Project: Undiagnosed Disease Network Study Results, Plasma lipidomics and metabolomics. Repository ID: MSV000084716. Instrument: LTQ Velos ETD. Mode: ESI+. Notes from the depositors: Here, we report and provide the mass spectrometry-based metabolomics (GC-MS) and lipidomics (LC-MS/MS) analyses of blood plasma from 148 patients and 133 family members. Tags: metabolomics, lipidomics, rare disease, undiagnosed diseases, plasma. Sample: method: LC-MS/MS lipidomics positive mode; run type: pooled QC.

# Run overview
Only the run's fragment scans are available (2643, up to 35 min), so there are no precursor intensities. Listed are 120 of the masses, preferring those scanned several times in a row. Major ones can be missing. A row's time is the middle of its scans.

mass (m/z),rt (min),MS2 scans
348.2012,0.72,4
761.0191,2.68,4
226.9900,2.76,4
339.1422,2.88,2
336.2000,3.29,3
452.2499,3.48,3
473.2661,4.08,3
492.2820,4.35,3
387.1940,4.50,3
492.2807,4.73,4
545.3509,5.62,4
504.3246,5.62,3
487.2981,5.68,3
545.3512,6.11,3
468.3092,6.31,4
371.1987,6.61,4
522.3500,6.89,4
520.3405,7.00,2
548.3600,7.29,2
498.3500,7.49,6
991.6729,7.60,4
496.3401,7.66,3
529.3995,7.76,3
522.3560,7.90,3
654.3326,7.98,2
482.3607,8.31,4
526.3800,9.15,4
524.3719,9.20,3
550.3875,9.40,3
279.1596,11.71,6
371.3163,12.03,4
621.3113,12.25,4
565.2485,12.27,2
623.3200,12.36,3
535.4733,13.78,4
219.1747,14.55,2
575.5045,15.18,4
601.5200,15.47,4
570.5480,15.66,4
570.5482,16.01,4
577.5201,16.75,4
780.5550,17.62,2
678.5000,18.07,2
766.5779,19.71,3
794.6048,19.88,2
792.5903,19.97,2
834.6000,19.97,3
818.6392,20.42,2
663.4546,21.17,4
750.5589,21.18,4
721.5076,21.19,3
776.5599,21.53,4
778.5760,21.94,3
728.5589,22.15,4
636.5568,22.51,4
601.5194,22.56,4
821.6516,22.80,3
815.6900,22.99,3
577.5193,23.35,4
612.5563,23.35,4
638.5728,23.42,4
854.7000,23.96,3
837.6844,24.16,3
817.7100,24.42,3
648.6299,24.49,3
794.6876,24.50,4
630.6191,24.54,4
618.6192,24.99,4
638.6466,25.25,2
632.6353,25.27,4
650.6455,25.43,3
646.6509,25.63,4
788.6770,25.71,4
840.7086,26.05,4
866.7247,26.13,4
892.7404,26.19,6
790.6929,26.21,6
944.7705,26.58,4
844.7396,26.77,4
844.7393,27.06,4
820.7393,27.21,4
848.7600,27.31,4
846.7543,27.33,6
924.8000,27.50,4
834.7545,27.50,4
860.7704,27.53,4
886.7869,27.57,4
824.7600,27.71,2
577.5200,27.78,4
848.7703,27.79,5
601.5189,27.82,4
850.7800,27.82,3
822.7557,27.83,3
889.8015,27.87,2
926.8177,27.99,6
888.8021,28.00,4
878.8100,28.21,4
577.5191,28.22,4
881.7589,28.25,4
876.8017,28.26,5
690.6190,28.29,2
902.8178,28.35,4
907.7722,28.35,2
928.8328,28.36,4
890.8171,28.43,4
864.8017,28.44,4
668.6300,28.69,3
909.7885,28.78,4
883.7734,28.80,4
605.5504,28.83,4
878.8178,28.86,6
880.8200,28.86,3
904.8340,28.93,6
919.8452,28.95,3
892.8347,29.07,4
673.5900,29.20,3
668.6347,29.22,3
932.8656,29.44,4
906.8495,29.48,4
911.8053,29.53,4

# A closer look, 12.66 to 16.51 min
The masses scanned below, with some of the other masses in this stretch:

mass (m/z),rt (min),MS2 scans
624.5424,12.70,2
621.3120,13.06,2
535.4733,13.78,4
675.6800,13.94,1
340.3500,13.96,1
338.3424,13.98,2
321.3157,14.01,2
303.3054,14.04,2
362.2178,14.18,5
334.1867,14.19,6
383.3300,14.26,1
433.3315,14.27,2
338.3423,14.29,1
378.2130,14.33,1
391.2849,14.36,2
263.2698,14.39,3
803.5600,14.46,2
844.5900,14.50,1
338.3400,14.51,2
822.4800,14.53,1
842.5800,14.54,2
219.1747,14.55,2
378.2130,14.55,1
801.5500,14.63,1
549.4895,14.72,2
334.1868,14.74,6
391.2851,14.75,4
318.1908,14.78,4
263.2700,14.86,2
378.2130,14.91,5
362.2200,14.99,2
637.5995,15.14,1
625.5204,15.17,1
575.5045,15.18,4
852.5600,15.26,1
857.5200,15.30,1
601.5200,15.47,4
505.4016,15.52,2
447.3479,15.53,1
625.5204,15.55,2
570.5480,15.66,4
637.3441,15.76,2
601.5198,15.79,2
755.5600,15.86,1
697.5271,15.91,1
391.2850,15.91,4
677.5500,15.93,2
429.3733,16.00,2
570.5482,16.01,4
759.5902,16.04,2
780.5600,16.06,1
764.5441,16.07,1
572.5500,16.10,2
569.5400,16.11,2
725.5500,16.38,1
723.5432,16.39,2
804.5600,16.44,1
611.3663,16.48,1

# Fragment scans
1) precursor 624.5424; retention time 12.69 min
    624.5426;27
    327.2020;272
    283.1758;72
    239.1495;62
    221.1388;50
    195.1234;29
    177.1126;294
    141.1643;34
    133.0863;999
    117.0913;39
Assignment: Ion formula probably C34H74NO8+. (p = 0.52).
Possible structures for C34H70O8 [M+NH4]+ (probability): CCCCCCCCCCOCCOCCOCCOCCOCCOCCOCCOCCCCCCCCCC, p=0.29; other, p=0.71
Fragment ions: 624.5426 C34H74NO8+ (precursor); 327.2020 C14H31O8+; 283.1758 C12H27O7+; 239.1495 C10H23O6+

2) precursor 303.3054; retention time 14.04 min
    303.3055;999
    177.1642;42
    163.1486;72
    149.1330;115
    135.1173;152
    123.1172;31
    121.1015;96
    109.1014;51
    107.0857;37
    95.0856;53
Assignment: The ion is C22H39+. Possibly formed in the source. (p = 1.00).
Fragment ions: 303.3055 C22H39+ (precursor); 177.1642 C13H21+; 163.1486 C12H19+; 149.1330 C11H17+; 135.1173 C10H15+; 123.1172 C9H15+; 121.1015 C9H13+; 109.1014 C8H13+; 107.0857 C8H11+; 95.0856 C7H11+

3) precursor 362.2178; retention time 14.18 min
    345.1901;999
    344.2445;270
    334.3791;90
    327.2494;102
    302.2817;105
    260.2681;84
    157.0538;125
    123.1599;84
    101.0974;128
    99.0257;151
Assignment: C17H32NO7+; most likely C17H28O7 as [M+NH4]+. No structure assigned. A better scan would help confirm this. (p = 0.75).
Fragment ions: 345.1901 C17H29O7+ (NH3 lost)

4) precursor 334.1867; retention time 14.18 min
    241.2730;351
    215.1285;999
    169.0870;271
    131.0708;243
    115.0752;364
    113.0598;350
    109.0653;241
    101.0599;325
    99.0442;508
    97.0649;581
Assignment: Ion formula probably C15H28NO7+. The call may need more than this one scan. (p = 0.81).
Fragment ions: 215.1285 C11H19O4+; 169.0870 C9H13O3+; 131.0708 C6H11O3+; 115.0752 C6H11O2+; 113.0598 C6H9O2+; 109.0653 C7H9O+; 101.0599 C5H9O2+; 99.0442 C5H7O2+; 97.0649 C6H9O+

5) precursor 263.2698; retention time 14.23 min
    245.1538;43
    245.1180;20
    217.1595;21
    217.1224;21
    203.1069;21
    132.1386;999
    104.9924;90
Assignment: Ion formula probably C14H35N2O2+. (p = 0.74).
Fragment ions: 132.1386 C7H18NO+

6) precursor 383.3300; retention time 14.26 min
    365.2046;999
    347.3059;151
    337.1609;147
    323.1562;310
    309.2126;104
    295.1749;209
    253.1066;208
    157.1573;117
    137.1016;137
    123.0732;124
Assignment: Ion formula probably C27H43O+. A better scan would help confirm this.

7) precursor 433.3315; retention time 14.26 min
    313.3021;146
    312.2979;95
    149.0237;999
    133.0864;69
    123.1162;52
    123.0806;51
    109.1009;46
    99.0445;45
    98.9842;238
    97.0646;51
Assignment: Ion formula probably C27H45O4+. (p = 0.87).
Fragment ions: 149.0237 C8H5O3+; 123.1162 C9H15+; 123.0806 C8H11O+; 109.1009 C8H13+; 99.0445 C5H7O2+; 97.0646 C6H9O+

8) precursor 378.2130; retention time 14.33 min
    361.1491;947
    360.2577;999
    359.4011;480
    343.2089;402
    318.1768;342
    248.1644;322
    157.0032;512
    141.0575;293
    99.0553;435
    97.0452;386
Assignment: Small ions: 99.0553 C4H7N2O+.

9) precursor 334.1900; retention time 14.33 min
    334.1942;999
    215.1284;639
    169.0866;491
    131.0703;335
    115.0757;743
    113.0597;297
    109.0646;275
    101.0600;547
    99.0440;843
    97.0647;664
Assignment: Small ions: 115.0757 C6H11O2+, 101.0600 C5H9O2+.

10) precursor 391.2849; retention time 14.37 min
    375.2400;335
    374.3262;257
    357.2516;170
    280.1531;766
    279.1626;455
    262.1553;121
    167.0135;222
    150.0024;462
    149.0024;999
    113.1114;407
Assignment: Ion formula probably C24H39O4+. Some main peaks are unassigned, so the spectrum may be mixed.

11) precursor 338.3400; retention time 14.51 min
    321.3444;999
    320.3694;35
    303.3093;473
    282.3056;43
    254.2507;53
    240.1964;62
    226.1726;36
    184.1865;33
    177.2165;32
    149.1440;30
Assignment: Ion formula probably C22H44NO+. A better scan would help confirm this. Some main peaks are unassigned, so the spectrum may be mixed.

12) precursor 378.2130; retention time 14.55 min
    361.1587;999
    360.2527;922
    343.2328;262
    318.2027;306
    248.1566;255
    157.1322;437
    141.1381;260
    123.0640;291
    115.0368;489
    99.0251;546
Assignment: Small ions: 141.1381 C8H17N2+.

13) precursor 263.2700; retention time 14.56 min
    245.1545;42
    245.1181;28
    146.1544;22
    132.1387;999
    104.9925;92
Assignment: Ion formula probably C14H35N2O2+. (p = 0.74).
Fragment ions: 132.1387 C7H18NO+

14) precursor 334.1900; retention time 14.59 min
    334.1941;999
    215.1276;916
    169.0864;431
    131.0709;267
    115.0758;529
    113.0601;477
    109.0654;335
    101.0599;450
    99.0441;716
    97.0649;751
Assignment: Small ions: 131.0709 C6H11O3+, 115.0758 C6H11O2+, 113.0601 C6H9O2+, 109.0654 C7H9O+.

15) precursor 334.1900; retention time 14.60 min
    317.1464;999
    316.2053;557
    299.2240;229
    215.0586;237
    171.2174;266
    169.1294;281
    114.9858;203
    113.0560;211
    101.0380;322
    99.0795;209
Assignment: Small ions: 101.0380 C8H5+.

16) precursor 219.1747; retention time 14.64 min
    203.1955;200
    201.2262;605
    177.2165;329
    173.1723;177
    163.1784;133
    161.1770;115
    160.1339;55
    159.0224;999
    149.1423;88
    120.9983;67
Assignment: Ion formula probably C15H23O+. A better scan would help confirm this. Some main peaks are unassigned, so the spectrum may be mixed.

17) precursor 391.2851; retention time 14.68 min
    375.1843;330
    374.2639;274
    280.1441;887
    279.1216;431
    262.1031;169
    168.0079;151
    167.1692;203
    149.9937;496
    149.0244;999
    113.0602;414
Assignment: Ion formula probably C24H39O4+.

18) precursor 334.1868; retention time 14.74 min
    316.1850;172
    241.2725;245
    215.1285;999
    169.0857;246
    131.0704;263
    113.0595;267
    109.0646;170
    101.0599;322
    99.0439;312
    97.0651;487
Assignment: Ion formula probably C15H28NO7+. The call may need more than this one scan. (p = 0.82).
Fragment ions: 215.1285 C11H19O4+; 169.0857 C9H13O3+; 131.0704 C6H11O3+; 113.0595 C6H9O2+; 109.0646 C7H9O+; 101.0599 C5H9O2+; 99.0439 C5H7O2+; 97.0651 C6H9O+

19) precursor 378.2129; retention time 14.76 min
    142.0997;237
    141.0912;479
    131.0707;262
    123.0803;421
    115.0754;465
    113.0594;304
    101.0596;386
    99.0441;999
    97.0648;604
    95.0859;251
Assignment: Ion formula probably C17H32NO8+. The call may need more than this one scan. (p = 0.63).
Fragment ions: 141.0912 C8H13O2+; 131.0707 C6H11O3+; 123.0803 C8H11O+; 115.0754 C6H11O2+; 113.0594 C6H9O2+; 101.0596 C5H9O2+; 99.0441 C5H7O2+; 97.0648 C6H9O+; 95.0859 C7H11+

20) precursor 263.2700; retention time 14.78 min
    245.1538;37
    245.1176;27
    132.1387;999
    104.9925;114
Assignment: Ion formula probably C14H35N2O2+. (p = 0.74).
Fragment ions: 132.1387 C7H18NO+

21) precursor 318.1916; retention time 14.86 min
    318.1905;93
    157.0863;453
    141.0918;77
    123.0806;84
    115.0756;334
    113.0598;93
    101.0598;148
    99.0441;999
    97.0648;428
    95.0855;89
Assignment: C15H28NO6+; most likely C15H24O6 as [M+NH4]+. No structure assigned. (p = 0.87).
Possible structures for C15H24O6 [M+NH4]+ (probability): CC=COC1C(C2COC(C)(C)O2)OC2OC(C)(C)OC21, p=0.11; other, p=0.89
Fragment ions: 318.1905 C15H28NO6+ (precursor); 157.0863 C8H13O3+; 141.0918 C8H13O2+; 123.0806 C8H11O+; 115.0756 C6H11O2+; 113.0598 C6H9O2+; 101.0598 C5H9O2+; 99.0441 C5H7O2+; 97.0648 C6H9O+; 95.0855 C7H11+

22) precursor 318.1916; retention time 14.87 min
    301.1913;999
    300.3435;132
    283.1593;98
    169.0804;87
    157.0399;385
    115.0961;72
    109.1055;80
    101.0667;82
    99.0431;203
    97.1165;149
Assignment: The ion is C15H28NO6+. A better scan would help confirm this.

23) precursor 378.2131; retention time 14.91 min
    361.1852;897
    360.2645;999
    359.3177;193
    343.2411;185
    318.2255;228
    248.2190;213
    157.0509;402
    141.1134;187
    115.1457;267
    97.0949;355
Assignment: Small ions: 141.1134 C6H13N4+.

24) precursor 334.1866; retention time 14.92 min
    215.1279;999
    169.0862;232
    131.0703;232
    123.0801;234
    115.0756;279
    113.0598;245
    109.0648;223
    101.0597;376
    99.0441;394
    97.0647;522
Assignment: Ion formula probably C15H28NO7+. The call may need more than this one scan. (p = 0.82).
Fragment ions: 215.1279 C11H19O4+; 169.0862 C9H13O3+; 131.0703 C6H11O3+; 123.0801 C8H11O+; 115.0756 C6H11O2+; 113.0598 C6H9O2+; 109.0648 C7H9O+; 101.0597 C5H9O2+; 99.0441 C5H7O2+; 97.0647 C6H9O+

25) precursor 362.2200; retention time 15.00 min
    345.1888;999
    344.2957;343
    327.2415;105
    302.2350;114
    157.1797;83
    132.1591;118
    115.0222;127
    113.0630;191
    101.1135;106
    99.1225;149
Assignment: The ion is C17H32NO7+. A better scan would help confirm this.

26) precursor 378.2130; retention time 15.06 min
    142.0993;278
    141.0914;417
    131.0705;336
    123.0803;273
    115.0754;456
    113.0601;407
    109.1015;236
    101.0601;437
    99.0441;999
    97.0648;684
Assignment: Ion formula probably C17H32NO8+. The call may need more than this one scan. (p = 0.62).
Fragment ions: 141.0914 C8H13O2+; 131.0705 C6H11O3+; 123.0803 C8H11O+; 115.0754 C6H11O2+; 113.0601 C6H9O2+; 109.1015 C8H13+; 101.0601 C5H9O2+; 99.0441 C5H7O2+; 97.0648 C6H9O+

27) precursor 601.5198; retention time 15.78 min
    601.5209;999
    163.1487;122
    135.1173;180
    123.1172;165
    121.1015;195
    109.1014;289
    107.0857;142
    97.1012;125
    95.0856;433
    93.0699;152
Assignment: C39H69O4+; most likely C39H70O5 as [M+H-H2O]+. No structure assigned. (p = 0.83).
Fragment ions: 601.5209 C39H69O4+ (precursor); 163.1487 C12H19+; 135.1173 C10H15+; 123.1172 C9H15+; 121.1015 C9H13+; 109.1014 C8H13+; 107.0857 C8H11+; 97.1012 C7H13+; 95.0856 C7H11+; 93.0699 C7H9+

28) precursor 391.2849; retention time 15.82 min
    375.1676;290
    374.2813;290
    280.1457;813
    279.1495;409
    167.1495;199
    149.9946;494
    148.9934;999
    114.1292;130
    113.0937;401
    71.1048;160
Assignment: Ion formula probably C24H39O4+. Some main peaks are unassigned, so the spectrum may be mixed.

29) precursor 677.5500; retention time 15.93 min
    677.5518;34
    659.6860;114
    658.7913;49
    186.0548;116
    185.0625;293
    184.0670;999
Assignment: Ion formula probably C37H76N2O6P+. What was isolated is the M+2 isotope of that ion.

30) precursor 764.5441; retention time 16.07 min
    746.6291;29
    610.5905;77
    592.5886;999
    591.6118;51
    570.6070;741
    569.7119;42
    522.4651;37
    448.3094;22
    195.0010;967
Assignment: Ion formula probably C40H79NO10P+. A better scan would help confirm this.

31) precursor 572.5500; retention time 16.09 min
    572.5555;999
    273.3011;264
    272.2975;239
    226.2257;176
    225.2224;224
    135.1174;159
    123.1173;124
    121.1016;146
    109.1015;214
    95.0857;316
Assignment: Small ions: 135.1174 C10H15+, 123.1173 C9H15+, 121.1016 C9H13+, 109.1015 C8H13+, 95.0857 C7H11+.

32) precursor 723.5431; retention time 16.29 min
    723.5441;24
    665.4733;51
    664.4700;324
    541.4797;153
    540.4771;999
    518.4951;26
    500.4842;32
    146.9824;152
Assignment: Tentatively the lipid SM 34:2;O2 (C39H77N2O6P, [M+Na]+). (p = 0.53).
Fragment ions: 723.5441 C39H77N2NaO6P+ (precursor); 664.4700 C36H68NNaO6P+ (C3H9N lost); 146.9824 C2H5NaO4P+

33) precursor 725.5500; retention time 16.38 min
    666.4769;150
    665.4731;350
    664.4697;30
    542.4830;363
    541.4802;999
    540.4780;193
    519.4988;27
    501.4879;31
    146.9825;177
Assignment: Tentatively the lipid SM 34:2;O2 (C39H77N2O6P, [M+Na]+). What was isolated is the M+2 isotope of that ion. (p = 0.69)

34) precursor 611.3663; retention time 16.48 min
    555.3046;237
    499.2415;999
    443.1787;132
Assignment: Ion formula probably C40H52O3P+. (p = 0.66).
Possible structures for C40H51O3P [M+H]+ (probability): CC(C)(C)c1ccc(OP(Oc2ccc(-c3ccccc3)cc2)Oc2ccc(C(C)(C)C)cc2C(C)(C)C)c(C(C)(C)C)c1 (in silico), p=0.10; other, p=0.90
Fragment ions: 555.3046 C36H44O3P+ (C4H8 lost); 499.2415 C32H36O3P+; 443.1787 C28H28O3P+

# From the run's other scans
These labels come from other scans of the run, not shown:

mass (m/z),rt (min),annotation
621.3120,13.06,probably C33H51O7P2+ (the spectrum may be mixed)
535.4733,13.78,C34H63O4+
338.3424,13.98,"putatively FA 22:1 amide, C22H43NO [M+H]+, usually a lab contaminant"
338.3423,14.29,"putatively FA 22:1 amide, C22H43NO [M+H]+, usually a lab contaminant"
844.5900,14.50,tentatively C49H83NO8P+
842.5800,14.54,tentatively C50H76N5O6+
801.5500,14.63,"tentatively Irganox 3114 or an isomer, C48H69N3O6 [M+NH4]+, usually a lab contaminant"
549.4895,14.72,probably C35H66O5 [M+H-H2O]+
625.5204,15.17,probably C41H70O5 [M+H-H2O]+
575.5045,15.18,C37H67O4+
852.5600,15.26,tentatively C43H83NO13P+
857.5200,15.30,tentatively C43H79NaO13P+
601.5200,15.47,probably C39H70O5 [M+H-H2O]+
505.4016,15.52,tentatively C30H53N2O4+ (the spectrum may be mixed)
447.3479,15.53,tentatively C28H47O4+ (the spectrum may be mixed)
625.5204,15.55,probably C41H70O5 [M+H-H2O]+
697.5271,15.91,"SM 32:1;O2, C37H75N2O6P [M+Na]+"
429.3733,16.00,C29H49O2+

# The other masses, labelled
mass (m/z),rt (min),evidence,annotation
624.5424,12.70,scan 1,tentatively C34H74NO8+
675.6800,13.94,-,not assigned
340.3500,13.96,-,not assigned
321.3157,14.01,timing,"probably [M+H-NH3]+ of the molecule that gives 338.3424 (putatively FA 22:1 amide), usually a lab contaminant"
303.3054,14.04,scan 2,C22H39+
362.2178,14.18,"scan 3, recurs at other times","probably C17H28O7 [M+NH4]+ (perhaps background, or a peak's tail)"
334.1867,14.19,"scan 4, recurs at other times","tentatively C15H28NO7+ (perhaps background, or a peak's tail)"
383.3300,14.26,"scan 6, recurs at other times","tentatively C27H43O+ (perhaps background, or a peak's tail)"
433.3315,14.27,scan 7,tentatively C27H45O4+
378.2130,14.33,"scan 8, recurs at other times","not assigned (perhaps background, or a peak's tail)"
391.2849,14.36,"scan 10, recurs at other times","tentatively C24H39O4+ (the spectrum may be mixed) (perhaps background, or a peak's tail)"
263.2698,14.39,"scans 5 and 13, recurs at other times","tentatively C14H35N2O2+ (perhaps background, or a peak's tail)"
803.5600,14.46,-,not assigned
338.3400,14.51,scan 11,tentatively C22H44NO+ (the spectrum may be mixed)
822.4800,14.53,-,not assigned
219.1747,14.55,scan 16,tentatively C15H23O+ (the spectrum may be mixed)
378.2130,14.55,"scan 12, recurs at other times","not assigned (perhaps background, or a peak's tail)"
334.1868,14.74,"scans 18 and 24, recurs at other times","tentatively C15H28NO7+ (perhaps background, or a peak's tail)"
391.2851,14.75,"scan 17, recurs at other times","tentatively C24H39O4+ (perhaps background, or a peak's tail)"
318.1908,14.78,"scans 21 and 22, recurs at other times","probably C15H24O6 [M+NH4]+ (perhaps background, or a peak's tail)"
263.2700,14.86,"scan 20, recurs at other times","tentatively C14H35N2O2+ (perhaps background, or a peak's tail)"
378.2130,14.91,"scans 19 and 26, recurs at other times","tentatively C17H32NO8+ (perhaps background, or a peak's tail)"
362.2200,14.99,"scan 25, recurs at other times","probably C17H32NO7+ (perhaps background, or a peak's tail)"
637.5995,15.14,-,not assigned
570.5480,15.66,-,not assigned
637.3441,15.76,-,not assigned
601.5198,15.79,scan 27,probably C39H70O5 [M+H-H2O]+
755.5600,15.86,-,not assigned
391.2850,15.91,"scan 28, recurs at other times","tentatively C24H39O4+ (the spectrum may be mixed) (perhaps background, or a peak's tail)"
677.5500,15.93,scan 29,perhaps an isotope peak of C37H76N2O6P+
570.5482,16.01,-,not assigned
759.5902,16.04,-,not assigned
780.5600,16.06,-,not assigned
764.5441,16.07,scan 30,tentatively C40H79NO10P+
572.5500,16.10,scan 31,not assigned
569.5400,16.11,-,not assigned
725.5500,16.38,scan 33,perhaps an isotope peak of C39H77N2NaO6P+
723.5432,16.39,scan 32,"tentatively SM 34:2;O2, C39H77N2O6P [M+Na]+"
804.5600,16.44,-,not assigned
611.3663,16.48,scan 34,tentatively C40H52O3P+

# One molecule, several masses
- At 13.98 min, 2 masses probably come from one molecule, putatively FA 22:1 amide (C22H43NO), usually a lab contaminant: 338.3424 [M+H]+ and 321.3157 [M+H-NH3]+.